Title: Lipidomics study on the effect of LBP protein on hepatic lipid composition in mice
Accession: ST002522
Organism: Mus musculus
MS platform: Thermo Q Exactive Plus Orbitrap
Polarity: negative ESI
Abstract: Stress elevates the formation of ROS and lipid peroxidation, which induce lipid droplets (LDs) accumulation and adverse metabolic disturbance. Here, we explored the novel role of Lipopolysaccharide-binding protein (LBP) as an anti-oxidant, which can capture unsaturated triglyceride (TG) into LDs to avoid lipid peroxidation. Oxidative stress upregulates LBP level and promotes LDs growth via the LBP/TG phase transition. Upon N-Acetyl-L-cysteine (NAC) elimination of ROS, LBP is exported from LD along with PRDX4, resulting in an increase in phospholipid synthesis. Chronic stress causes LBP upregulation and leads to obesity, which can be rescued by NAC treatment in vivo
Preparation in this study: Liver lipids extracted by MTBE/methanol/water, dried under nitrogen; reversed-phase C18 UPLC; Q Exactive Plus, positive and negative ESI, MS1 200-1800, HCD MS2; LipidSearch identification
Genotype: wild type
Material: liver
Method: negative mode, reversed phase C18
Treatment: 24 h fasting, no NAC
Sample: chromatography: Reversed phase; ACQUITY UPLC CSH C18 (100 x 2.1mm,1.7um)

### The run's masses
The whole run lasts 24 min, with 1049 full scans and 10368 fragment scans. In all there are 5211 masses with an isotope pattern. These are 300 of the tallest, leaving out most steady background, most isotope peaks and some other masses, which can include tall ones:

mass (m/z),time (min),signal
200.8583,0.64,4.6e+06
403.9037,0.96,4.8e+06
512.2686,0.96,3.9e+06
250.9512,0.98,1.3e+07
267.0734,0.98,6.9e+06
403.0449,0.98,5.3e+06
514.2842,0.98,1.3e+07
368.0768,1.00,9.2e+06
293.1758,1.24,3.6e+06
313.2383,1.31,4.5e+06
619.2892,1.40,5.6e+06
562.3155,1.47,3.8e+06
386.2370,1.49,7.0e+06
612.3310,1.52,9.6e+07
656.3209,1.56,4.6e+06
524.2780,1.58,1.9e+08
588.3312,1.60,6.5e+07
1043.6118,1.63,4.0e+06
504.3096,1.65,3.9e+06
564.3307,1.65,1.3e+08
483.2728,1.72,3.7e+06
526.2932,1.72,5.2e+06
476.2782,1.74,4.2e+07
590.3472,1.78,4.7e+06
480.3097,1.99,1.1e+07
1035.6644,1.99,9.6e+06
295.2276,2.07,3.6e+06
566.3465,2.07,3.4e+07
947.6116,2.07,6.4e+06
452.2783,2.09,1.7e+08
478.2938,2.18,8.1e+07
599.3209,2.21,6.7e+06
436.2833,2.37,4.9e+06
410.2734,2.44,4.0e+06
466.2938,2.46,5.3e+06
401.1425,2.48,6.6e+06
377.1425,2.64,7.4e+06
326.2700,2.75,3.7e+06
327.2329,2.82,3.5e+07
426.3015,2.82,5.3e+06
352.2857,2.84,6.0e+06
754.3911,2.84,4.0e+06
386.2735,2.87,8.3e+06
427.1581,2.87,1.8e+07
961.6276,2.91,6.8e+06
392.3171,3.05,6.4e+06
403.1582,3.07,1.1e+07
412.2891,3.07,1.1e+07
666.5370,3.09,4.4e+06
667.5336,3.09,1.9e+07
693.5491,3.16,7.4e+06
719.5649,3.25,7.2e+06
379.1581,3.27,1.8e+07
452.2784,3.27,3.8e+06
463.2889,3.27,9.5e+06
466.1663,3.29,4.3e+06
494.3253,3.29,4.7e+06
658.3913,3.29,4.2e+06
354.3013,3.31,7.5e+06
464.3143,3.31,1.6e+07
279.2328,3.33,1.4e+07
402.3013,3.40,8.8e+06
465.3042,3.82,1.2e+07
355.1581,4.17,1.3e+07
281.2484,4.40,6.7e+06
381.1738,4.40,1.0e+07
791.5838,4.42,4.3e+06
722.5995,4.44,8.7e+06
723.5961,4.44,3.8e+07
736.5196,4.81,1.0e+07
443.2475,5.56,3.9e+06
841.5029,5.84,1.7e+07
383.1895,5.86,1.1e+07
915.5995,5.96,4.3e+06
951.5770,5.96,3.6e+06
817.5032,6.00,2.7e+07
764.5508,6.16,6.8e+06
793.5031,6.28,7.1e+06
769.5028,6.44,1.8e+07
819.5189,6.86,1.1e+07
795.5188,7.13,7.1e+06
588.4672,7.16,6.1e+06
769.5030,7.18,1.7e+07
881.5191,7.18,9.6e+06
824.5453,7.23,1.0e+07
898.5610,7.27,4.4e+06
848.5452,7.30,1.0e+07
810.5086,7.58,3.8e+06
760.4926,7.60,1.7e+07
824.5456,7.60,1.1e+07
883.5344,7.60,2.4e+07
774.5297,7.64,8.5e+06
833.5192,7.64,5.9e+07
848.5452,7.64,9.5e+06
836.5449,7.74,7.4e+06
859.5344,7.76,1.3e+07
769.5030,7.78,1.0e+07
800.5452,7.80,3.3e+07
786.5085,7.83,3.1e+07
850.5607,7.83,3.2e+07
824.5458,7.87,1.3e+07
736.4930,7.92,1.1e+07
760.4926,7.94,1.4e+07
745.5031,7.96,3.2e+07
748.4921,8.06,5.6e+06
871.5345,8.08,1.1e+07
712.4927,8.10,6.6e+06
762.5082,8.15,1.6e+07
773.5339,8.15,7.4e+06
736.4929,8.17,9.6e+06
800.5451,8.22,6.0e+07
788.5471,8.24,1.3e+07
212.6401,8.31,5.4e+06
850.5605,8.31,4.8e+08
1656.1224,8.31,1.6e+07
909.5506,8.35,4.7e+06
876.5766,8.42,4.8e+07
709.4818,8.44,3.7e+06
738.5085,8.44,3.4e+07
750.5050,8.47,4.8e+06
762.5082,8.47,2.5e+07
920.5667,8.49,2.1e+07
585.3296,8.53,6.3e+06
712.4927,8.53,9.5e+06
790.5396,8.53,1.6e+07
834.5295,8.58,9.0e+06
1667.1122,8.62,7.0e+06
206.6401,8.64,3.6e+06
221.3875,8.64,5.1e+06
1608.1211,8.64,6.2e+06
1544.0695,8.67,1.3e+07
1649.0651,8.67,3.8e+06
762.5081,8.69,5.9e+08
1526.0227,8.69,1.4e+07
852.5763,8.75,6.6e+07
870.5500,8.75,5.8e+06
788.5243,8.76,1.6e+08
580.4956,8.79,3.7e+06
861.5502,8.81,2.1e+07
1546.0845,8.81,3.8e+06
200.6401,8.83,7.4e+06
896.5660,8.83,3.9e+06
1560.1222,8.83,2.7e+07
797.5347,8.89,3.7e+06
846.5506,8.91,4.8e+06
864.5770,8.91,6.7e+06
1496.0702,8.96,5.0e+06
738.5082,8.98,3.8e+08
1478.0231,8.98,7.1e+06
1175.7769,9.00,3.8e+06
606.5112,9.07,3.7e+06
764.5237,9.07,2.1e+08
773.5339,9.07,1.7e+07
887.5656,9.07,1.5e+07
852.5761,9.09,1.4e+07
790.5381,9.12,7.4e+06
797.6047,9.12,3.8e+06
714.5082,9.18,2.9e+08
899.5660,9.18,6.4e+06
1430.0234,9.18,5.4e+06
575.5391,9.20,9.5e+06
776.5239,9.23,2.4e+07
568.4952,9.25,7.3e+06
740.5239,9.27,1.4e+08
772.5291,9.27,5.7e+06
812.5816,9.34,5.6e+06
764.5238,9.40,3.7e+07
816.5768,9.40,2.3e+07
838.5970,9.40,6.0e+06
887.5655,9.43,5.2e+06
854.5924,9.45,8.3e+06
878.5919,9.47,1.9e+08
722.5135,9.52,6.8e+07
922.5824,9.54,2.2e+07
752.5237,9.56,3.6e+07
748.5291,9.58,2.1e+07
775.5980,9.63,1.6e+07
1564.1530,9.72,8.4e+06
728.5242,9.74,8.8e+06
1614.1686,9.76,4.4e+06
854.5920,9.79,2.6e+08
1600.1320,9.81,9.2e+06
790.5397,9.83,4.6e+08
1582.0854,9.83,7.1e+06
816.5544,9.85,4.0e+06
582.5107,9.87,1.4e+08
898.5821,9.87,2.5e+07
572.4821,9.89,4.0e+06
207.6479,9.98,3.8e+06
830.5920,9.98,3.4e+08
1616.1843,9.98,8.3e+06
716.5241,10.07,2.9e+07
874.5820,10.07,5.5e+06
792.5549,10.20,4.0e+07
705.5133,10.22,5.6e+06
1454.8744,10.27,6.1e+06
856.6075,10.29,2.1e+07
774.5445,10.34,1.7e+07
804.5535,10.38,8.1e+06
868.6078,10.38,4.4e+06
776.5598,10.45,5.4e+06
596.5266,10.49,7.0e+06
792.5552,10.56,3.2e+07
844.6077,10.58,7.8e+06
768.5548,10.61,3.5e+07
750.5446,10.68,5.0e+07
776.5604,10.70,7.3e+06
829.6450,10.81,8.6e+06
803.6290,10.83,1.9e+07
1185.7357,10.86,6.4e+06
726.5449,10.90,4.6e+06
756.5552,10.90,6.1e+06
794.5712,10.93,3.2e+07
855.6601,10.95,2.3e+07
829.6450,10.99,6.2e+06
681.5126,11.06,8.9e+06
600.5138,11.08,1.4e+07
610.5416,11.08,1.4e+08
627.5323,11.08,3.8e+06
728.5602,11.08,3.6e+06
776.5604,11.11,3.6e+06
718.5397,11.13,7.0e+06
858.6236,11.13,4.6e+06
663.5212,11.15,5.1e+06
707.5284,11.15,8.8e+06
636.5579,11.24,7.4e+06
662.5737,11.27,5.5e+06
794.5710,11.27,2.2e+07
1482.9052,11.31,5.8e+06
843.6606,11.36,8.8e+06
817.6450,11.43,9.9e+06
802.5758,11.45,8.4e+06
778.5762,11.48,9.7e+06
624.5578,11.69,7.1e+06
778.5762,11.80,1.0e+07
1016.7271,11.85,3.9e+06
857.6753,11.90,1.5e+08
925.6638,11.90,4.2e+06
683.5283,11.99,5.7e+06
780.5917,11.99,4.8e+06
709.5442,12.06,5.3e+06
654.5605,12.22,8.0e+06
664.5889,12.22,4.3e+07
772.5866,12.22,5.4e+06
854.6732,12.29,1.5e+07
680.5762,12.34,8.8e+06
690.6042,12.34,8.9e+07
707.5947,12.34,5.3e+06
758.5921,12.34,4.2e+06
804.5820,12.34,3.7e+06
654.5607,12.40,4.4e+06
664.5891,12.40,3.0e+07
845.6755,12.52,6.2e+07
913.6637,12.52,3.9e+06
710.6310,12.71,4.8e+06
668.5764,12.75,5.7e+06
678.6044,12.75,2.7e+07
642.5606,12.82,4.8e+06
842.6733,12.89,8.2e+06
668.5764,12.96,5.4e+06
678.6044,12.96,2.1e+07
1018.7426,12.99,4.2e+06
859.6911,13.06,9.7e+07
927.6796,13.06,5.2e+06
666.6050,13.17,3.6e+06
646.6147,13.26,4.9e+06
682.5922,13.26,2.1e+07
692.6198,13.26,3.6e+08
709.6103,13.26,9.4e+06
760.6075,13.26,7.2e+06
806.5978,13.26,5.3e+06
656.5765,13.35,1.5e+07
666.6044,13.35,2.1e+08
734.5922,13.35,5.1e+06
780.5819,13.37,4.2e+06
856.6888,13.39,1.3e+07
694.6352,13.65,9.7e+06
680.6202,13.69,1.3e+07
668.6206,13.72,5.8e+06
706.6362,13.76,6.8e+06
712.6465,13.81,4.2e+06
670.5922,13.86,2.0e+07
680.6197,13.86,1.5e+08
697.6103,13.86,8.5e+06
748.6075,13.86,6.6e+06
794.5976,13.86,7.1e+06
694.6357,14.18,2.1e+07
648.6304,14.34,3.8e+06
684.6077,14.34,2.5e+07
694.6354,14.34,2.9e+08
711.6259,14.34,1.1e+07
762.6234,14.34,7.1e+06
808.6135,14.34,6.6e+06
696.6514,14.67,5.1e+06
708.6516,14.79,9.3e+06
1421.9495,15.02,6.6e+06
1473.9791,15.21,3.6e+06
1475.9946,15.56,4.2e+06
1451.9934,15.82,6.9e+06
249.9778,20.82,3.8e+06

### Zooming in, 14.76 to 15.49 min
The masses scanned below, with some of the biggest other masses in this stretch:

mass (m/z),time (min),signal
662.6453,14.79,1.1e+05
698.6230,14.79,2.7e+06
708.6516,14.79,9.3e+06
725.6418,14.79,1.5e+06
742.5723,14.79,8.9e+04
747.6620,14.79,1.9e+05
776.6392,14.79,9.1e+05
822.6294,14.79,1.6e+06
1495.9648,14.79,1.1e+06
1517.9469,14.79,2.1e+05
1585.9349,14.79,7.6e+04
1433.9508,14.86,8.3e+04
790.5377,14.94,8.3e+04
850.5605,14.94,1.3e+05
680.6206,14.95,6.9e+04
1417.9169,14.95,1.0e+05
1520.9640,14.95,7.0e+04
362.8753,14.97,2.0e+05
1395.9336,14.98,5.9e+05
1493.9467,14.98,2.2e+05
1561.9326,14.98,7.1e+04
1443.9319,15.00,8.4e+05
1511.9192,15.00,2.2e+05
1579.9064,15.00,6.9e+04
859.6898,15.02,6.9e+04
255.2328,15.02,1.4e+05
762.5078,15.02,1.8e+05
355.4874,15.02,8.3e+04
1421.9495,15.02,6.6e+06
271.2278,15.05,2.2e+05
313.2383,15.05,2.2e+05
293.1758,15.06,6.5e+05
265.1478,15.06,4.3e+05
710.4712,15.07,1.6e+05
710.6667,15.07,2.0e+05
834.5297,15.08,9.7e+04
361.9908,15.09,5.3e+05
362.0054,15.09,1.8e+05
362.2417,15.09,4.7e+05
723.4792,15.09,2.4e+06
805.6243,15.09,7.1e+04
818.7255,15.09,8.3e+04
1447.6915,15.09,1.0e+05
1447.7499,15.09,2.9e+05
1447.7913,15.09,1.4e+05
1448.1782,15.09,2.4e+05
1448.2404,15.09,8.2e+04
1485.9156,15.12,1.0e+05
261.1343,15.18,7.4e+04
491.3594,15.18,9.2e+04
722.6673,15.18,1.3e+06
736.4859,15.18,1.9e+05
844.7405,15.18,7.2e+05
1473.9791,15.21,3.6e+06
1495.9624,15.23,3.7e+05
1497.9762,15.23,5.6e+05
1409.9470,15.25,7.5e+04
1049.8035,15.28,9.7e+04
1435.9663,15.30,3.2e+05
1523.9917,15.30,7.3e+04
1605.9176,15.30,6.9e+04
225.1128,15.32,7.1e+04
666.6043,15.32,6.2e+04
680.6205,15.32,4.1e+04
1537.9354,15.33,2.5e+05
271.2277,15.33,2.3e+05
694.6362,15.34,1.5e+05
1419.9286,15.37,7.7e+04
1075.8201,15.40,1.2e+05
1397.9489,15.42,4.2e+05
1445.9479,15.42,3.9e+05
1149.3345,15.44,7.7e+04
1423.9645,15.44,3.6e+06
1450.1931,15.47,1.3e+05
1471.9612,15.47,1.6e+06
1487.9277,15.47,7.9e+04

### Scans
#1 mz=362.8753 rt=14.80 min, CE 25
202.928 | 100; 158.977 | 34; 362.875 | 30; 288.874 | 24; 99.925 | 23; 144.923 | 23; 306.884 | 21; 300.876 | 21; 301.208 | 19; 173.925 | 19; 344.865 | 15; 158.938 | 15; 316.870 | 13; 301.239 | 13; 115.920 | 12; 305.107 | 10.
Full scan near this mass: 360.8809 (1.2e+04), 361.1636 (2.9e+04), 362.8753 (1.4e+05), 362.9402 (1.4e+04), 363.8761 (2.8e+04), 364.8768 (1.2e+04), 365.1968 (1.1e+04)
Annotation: Likely inorganic or metal-containing ion.

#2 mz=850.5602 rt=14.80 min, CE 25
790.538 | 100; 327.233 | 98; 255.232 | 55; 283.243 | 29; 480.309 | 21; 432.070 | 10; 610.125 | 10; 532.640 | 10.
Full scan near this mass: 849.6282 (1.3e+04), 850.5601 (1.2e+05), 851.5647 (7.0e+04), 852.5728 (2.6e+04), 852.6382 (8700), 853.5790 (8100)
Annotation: phosphatidylcholine; PC 16:0_22:6; C46H80NO8P; [M+HCOO]-.
Fragment ions:
- 790.538 C45H77NO8P- (loss of C2H4O2)
- 480.309 C23H47NO7P-
- 327.233 C22H31O2-
- 283.243 C21H31-
- 255.232 C16H31O2-

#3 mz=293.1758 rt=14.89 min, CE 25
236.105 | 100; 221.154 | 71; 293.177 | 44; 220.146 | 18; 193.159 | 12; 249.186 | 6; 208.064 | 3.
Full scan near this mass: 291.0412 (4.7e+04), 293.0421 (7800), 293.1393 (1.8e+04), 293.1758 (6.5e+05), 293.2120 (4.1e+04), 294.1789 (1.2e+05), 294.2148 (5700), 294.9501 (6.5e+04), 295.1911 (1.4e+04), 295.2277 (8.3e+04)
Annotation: Composition C17H25O4-; not identified further.
Fragment ions:
- 293.177 C17H25O4- (precursor)
- 249.186 C16H25O2- (loss of CO2)
- 236.105 C13H16O4-•
- 221.154 C14H21O2- (loss of C3H4O2)
- 220.146 C14H20O2-•
- 193.159 C13H21O-

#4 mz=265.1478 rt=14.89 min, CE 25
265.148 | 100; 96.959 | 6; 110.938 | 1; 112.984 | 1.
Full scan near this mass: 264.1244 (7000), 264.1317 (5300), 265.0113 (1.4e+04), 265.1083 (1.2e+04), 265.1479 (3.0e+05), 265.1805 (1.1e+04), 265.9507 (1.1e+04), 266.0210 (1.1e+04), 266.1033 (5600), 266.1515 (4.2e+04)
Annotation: Tentative composition C12H25O4S-.

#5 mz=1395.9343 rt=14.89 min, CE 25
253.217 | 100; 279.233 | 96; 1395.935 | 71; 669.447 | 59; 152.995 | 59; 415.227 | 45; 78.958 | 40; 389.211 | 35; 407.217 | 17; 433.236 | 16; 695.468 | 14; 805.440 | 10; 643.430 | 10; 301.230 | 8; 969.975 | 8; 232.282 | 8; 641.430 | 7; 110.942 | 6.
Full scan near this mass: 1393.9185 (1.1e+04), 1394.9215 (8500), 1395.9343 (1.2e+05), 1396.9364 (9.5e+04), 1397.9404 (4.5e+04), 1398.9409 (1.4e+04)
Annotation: Tentative composition C77H137O17P2-.
Fragment ions:
- 1395.935 C77H137O17P2- (precursor)
- 969.975 C69H125O-
- 433.236 C21H38O7P-
- 415.227 C28H31O3-
- 389.211 C26H29O3-
- 279.233 C18H31O2-
- 253.217 C16H29O2-
- 152.995 C3H6O5P-

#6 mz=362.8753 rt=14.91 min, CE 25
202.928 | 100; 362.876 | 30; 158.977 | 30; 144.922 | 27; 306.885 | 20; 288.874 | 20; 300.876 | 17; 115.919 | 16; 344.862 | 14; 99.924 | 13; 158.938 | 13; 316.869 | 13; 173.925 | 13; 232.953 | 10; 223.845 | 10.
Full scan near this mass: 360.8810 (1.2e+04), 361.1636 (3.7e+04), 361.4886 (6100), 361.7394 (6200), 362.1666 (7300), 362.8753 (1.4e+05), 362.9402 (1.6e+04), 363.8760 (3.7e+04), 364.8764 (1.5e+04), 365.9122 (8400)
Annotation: Likely inorganic or metal-containing ion.

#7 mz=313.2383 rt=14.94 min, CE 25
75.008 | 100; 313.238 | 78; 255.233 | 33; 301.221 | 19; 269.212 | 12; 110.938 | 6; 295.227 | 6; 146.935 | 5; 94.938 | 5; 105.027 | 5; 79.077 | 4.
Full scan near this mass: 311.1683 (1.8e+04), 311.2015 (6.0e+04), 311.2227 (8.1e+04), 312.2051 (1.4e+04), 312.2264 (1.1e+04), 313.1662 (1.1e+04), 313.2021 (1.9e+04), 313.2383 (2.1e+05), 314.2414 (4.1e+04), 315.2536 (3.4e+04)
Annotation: C18H33O4-; most likely C18H34O4 as [M-H]-. No structure assigned.

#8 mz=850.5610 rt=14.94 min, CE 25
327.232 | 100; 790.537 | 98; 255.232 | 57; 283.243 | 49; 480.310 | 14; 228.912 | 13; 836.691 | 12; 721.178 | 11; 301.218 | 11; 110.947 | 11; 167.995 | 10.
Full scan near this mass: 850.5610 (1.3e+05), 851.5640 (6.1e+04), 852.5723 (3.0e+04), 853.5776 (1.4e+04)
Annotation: The fragments point to phosphatidylcholine: PC 16:0_22:6, C46H80NO8P, [M+HCOO]-.
Fragment ions:
- 790.537 C45H77NO8P- (loss of C2H4O2)
- 480.310 C23H47NO7P-
- 327.232 C22H31O2-
- 283.243 C21H31-
- 255.232 C16H31O2-

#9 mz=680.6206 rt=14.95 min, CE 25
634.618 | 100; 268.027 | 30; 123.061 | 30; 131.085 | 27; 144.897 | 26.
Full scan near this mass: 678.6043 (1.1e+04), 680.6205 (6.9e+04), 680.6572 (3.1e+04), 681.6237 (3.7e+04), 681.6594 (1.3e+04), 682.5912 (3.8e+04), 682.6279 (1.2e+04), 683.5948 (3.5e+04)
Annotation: Tentative composition C42H82NO5-.

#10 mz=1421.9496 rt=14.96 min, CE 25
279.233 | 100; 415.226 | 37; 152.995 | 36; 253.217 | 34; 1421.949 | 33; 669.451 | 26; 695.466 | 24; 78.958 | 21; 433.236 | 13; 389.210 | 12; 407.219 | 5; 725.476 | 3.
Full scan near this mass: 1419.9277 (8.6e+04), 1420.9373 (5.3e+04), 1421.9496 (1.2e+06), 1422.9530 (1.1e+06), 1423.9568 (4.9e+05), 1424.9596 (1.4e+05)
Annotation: C79H139O17P2-; most likely C79H140O17P2 as [M-H]-. No structure assigned.
Fragment ions:
- 1421.949 C79H139O17P2- (precursor)
- 433.236 C21H38O7P-
- 415.226 C21H36O6P-
- 407.219 C19H36O7P-
- 389.210 C19H34O6P-
- 279.233 C18H31O2-
- 253.217 C16H29O2-
- 152.995 C3H6O5P-

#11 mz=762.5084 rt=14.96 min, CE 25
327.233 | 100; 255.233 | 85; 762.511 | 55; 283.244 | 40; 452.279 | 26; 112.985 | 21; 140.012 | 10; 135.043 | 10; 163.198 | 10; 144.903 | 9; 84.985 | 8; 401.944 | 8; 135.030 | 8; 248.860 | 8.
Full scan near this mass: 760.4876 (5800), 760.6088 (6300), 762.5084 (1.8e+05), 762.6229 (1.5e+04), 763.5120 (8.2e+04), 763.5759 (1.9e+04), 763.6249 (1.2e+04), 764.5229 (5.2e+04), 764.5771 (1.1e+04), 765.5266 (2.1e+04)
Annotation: phosphatidylethanolamine; PE 16:0_22:6; C43H74NO8P; [M-H]-.
Fragment ions:
- 762.511 C43H73NO8P- (precursor)
- 327.233 C22H31O2-
- 283.244 C21H31-
- 255.233 C16H31O2-
- 140.012 C2H7NO4P-
- 135.030 C4H7O5-

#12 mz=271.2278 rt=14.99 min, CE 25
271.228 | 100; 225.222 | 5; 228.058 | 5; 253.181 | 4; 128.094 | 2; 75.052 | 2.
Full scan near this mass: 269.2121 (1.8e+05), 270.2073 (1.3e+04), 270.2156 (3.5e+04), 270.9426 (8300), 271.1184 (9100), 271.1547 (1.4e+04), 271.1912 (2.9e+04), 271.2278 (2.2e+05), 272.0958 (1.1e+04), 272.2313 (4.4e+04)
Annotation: Composition C16H31O3-; not identified further.

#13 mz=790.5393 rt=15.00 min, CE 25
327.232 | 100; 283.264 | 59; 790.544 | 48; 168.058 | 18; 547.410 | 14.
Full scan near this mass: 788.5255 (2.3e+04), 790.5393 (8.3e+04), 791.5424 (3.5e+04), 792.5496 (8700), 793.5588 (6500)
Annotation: Probably PE 40:6, C45H78NO8P, as [M-H]-.
Fragment ions:
- 790.544 C45H77NO8P- (precursor)
- 327.232 C22H31O2-
- 283.264 C18H35O2-

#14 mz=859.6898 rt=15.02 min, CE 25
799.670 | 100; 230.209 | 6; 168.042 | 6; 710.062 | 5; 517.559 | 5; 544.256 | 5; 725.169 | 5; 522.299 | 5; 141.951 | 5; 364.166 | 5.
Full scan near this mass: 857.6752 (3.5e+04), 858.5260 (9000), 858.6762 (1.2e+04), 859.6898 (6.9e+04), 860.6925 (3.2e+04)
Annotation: Level 3: SM 42:1;O2 | C47H95N2O6P | [M+HCOO]-.
Fragment ions:
- 799.670 C46H92N2O6P- (loss of C2H4O2)

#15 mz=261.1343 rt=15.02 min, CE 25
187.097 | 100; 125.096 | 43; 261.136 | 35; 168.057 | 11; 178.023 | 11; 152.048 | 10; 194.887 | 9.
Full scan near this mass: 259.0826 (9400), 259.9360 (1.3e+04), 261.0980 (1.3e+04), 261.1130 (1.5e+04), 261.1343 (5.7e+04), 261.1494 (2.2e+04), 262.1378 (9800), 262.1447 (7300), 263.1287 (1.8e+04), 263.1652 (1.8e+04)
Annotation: Tentative composition C12H21O6-.
Fragment ions:
- 261.136 C12H21O6- (precursor)
- 187.097 C9H15O4- (loss of C3H6O2)
- 125.096 C8H13O-

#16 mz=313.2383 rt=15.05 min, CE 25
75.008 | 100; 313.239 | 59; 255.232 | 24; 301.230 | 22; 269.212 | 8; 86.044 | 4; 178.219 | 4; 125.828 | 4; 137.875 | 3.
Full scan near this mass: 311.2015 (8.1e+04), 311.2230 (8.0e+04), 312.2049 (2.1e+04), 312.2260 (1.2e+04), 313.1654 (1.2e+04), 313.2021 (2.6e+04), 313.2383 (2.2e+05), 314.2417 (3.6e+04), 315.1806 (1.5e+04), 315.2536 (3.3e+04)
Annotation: C18H33O4-; most likely C18H34O4 as [M-H]-. No structure assigned.

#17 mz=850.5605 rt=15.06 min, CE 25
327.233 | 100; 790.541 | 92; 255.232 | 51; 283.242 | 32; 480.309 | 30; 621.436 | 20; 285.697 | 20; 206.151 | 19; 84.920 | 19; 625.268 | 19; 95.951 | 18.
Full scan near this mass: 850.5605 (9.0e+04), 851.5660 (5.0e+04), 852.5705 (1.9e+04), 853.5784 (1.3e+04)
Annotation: PC 16:0_22:6, C46H80NO8P, [M+HCOO]-; phosphatidylcholine by its class-specific fragments.
Fragment ions:
- 790.541 C45H77NO8P- (loss of C2H4O2)
- 480.309 C23H47NO7P-
- 327.233 C22H31O2-
- 283.242 C21H31-
- 255.232 C16H31O2-

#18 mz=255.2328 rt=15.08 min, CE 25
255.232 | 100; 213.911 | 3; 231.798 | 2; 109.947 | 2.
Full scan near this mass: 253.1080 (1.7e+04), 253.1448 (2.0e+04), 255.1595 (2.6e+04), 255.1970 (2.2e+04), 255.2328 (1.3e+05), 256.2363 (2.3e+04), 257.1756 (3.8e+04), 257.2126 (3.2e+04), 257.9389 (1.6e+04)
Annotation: Tentative composition C16H31O2-. May be an in-source fragment.

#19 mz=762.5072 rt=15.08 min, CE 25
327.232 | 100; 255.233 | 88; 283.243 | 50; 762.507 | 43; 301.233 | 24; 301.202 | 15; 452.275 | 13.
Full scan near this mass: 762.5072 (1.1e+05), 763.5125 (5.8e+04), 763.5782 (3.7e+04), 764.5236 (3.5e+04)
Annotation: C43H73NO8P-; most likely C43H74NO8P as [M-H]-. No structure assigned.
Fragment ions:
- 762.507 C43H73NO8P- (precursor)
- 327.232 C22H31O2-
- 301.202 C16H29O5-
- 283.243 C21H31-
- 255.233 C16H31O2-

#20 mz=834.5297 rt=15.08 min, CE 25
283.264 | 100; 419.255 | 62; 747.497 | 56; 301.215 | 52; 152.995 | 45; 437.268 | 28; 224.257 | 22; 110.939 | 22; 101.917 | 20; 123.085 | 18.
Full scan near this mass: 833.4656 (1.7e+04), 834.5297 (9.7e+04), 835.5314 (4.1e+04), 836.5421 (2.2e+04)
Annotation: C46H77NO10P-; most likely C46H78NO10P as [M-H]-. No structure assigned. Likely class: Glycerophospholipids.
Fragment ions:
- 747.497 C43H72O8P- (loss of C3H5NO2)
- 283.264 C18H35O2-
- 152.995 C3H6O5P-

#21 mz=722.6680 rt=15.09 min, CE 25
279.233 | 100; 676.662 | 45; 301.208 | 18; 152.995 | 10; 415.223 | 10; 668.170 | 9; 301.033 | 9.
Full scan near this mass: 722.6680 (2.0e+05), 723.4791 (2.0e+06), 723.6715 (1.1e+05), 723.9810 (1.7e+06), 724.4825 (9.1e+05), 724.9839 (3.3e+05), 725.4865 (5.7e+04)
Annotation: Composition C45H88NO5-; not identified further. Likely class: Sphingolipids.
Fragment ions:
- 676.662 C44H86NO3- (loss of CH2O2)
- 279.233 C18H31O2-

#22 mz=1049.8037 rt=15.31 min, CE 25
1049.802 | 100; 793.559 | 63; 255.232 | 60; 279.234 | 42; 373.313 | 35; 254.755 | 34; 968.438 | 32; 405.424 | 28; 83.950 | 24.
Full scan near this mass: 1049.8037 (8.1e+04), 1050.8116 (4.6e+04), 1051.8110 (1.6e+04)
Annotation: Tentative composition C58H115ClN2O9P-. This ion alone may not settle the call.

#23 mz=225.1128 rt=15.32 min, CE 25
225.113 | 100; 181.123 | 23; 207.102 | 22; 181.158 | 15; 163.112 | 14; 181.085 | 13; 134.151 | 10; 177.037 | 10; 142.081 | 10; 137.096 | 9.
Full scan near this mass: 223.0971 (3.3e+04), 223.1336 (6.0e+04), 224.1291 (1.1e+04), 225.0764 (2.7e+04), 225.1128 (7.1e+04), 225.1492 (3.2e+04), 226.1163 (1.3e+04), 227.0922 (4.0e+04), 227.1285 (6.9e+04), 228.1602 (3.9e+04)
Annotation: Tentative composition C12H17O4-. This scan alone may not settle the call.

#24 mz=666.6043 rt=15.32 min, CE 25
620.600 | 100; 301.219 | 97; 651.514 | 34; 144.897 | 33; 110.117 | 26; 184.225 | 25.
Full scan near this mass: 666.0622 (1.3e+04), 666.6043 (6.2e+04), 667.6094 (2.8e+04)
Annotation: Composition C41H80NO5-; not identified further.

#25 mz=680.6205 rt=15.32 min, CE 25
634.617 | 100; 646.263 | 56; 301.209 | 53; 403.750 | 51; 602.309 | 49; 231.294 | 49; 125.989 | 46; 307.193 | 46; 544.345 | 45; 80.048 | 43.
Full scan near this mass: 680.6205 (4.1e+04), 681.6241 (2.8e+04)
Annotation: Composition C42H82NO5-; not identified further. Some main peaks are unassigned, so the spectrum may be mixed.

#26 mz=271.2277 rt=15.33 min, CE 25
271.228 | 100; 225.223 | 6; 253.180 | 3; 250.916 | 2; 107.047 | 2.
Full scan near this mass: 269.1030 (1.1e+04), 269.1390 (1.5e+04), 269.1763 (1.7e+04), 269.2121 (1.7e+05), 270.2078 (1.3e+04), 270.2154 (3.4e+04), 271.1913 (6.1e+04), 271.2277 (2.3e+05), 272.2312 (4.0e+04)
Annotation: Composition C16H31O3-; not identified further.

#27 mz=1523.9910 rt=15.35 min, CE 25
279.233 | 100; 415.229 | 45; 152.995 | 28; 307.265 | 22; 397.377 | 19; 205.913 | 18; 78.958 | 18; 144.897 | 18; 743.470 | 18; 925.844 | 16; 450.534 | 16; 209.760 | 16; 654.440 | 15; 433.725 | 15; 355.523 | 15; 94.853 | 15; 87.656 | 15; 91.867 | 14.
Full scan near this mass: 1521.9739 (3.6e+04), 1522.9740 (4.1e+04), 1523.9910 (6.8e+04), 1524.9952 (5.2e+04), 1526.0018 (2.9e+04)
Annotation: Tentative composition C87H145O17P2-. This scan alone may not settle the call.

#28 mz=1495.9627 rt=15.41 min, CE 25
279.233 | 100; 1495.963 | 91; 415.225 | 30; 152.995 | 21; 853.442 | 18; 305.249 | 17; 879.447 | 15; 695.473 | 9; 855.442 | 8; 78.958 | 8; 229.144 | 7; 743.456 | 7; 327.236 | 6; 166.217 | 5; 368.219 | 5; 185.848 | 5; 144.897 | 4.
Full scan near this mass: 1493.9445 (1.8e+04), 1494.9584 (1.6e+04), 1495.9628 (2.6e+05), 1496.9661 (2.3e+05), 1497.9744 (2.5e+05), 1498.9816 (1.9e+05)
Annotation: C85H141O17P2-; most likely C85H142O17P2 as [M-H]-. No structure assigned. Likely class: Glycerophospholipids.
Fragment ions:
- 1495.963 C85H141O17P2- (precursor)
- 415.225 C21H36O6P-
- 305.249 C20H33O2-
- 279.233 C18H31O2-
- 229.144 C12H21O4-
- 152.995 C3H6O5P-

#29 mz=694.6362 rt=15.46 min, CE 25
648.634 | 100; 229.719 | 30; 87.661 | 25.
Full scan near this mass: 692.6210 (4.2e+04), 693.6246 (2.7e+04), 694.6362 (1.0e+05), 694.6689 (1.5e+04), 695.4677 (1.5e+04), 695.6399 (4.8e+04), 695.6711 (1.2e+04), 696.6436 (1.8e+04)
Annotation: Composition C43H84NO5-; not identified further. This scan alone may not settle the call.

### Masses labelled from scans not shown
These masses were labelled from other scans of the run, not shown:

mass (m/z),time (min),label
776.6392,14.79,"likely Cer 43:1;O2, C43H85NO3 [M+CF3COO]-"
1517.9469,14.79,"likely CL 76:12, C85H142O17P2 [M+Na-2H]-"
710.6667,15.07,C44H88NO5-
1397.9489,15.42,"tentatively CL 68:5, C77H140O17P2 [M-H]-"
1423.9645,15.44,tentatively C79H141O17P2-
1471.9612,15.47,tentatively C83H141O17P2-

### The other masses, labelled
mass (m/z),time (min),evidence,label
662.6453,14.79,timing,probably [M-H]- of the molecule that gives 776.6392 (likely Cer 43:1;O2)
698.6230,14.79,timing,probably [M+Cl]- of the molecule that gives 776.6392 (likely Cer 43:1;O2)
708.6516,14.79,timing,probably [M+HCOO]- of the molecule that gives 776.6392 (likely Cer 43:1;O2)
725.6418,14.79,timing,probably [M+NO3]- of the molecule that gives 776.6392 (likely Cer 43:1;O2)
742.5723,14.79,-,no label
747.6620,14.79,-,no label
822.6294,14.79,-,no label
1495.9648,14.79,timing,probably [M-H]- of the molecule that gives 1517.9469 (likely CL 76:12)
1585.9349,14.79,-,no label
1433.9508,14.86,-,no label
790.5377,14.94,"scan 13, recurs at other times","likely PE 40:6, C45H78NO8P [M-H]- (perhaps background, or a peak's tail)"
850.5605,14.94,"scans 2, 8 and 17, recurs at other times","PC 16:0_22:6, C46H80NO8P [M+HCOO]- (perhaps background, or a peak's tail)"
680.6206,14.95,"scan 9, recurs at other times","tentatively C42H82NO5- (perhaps background, or a peak's tail)"
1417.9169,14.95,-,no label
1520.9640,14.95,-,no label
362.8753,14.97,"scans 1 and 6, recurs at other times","probably an inorganic or metal-containing ion (perhaps background, or a peak's tail)"
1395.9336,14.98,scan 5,tentatively C77H137O17P2-
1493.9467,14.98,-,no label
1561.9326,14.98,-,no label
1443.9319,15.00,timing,probably [M+Na-2H]- of the molecule that gives 1421.9495 (C79H140O17P2)
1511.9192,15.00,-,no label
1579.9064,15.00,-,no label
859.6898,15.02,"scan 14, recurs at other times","SM 42:1;O2, C47H95N2O6P [M+HCOO]- (perhaps background, or a peak's tail)"
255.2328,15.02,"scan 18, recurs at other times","tentatively C16H31O2- (perhaps background, or a peak's tail)"
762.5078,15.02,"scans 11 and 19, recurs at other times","PE 16:0_22:6, C43H74NO8P [M-H]- (perhaps background, or a peak's tail)"
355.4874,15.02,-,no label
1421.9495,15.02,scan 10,probably C79H140O17P2 [M-H]-
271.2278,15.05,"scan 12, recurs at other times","probably C16H31O3- (perhaps background, or a peak's tail)"
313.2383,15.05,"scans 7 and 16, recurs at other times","probably C18H34O4 [M-H]- (perhaps background, or a peak's tail)"
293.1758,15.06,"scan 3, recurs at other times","C17H25O4- (perhaps background, or a peak's tail)"
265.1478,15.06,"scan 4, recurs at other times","tentatively C12H25O4S- (perhaps background, or a peak's tail)"
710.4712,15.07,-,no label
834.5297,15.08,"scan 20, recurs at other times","probably C46H78NO10P [M-H]- (perhaps background, or a peak's tail)"
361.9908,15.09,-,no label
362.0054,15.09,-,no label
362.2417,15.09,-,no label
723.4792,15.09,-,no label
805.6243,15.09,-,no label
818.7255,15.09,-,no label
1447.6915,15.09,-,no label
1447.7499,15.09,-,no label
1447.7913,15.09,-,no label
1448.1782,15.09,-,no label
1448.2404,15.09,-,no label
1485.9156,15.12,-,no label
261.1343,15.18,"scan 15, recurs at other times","tentatively C12H21O6- (perhaps background, or a peak's tail)"
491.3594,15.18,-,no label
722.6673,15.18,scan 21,C45H88NO5-
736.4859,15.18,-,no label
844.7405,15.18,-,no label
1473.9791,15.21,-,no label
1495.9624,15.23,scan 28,probably C85H142O17P2 [M-H]-
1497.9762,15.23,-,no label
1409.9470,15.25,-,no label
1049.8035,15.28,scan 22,tentatively C58H115ClN2O9P-
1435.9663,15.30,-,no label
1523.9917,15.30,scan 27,tentatively C87H145O17P2-
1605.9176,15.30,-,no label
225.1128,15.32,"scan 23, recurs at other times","tentatively C12H17O4- (perhaps background, or a peak's tail)"
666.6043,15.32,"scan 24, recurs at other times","probably C41H80NO5- (perhaps background, or a peak's tail)"
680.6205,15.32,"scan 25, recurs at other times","probably C42H82NO5- (the spectrum may be mixed) (perhaps background, or a peak's tail)"
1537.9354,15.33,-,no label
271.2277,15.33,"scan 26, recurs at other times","probably C16H31O3- (perhaps background, or a peak's tail)"
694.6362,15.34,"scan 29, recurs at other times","probably C43H84NO5- (perhaps background, or a peak's tail)"
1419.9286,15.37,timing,probably [M+Na-2H]- of the molecule that gives 1397.9489 (tentatively CL 68:5)
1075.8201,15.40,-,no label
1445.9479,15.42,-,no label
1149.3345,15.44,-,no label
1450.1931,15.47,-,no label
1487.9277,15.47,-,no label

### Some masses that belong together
- At 14.79 min, 5 masses probably come from one molecule, likely Cer 43:1;O2 (C43H85NO3): 776.6392 [M+CF3COO]-, 662.6453 [M-H]-, 708.6516 [M+HCOO]-, 698.6230 [M+Cl]- and 725.6418 [M+NO3]-.
- At 14.79 min, 2 masses probably come from one molecule, likely CL 76:12 (C85H142O17P2): 1517.9469 [M+Na-2H]- and 1495.9648 [M-H]-.
- At 15.02 min, 2 masses probably come from one molecule, C79H140O17P2: 1421.9495 [M-H]- and 1443.9319 [M+Na-2H]-.
- At 15.42 min, 2 masses probably come from one molecule, tentatively CL 68:5 (C77H140O17P2): 1397.9489 [M-H]- and 1419.9286 [M+Na-2H]-.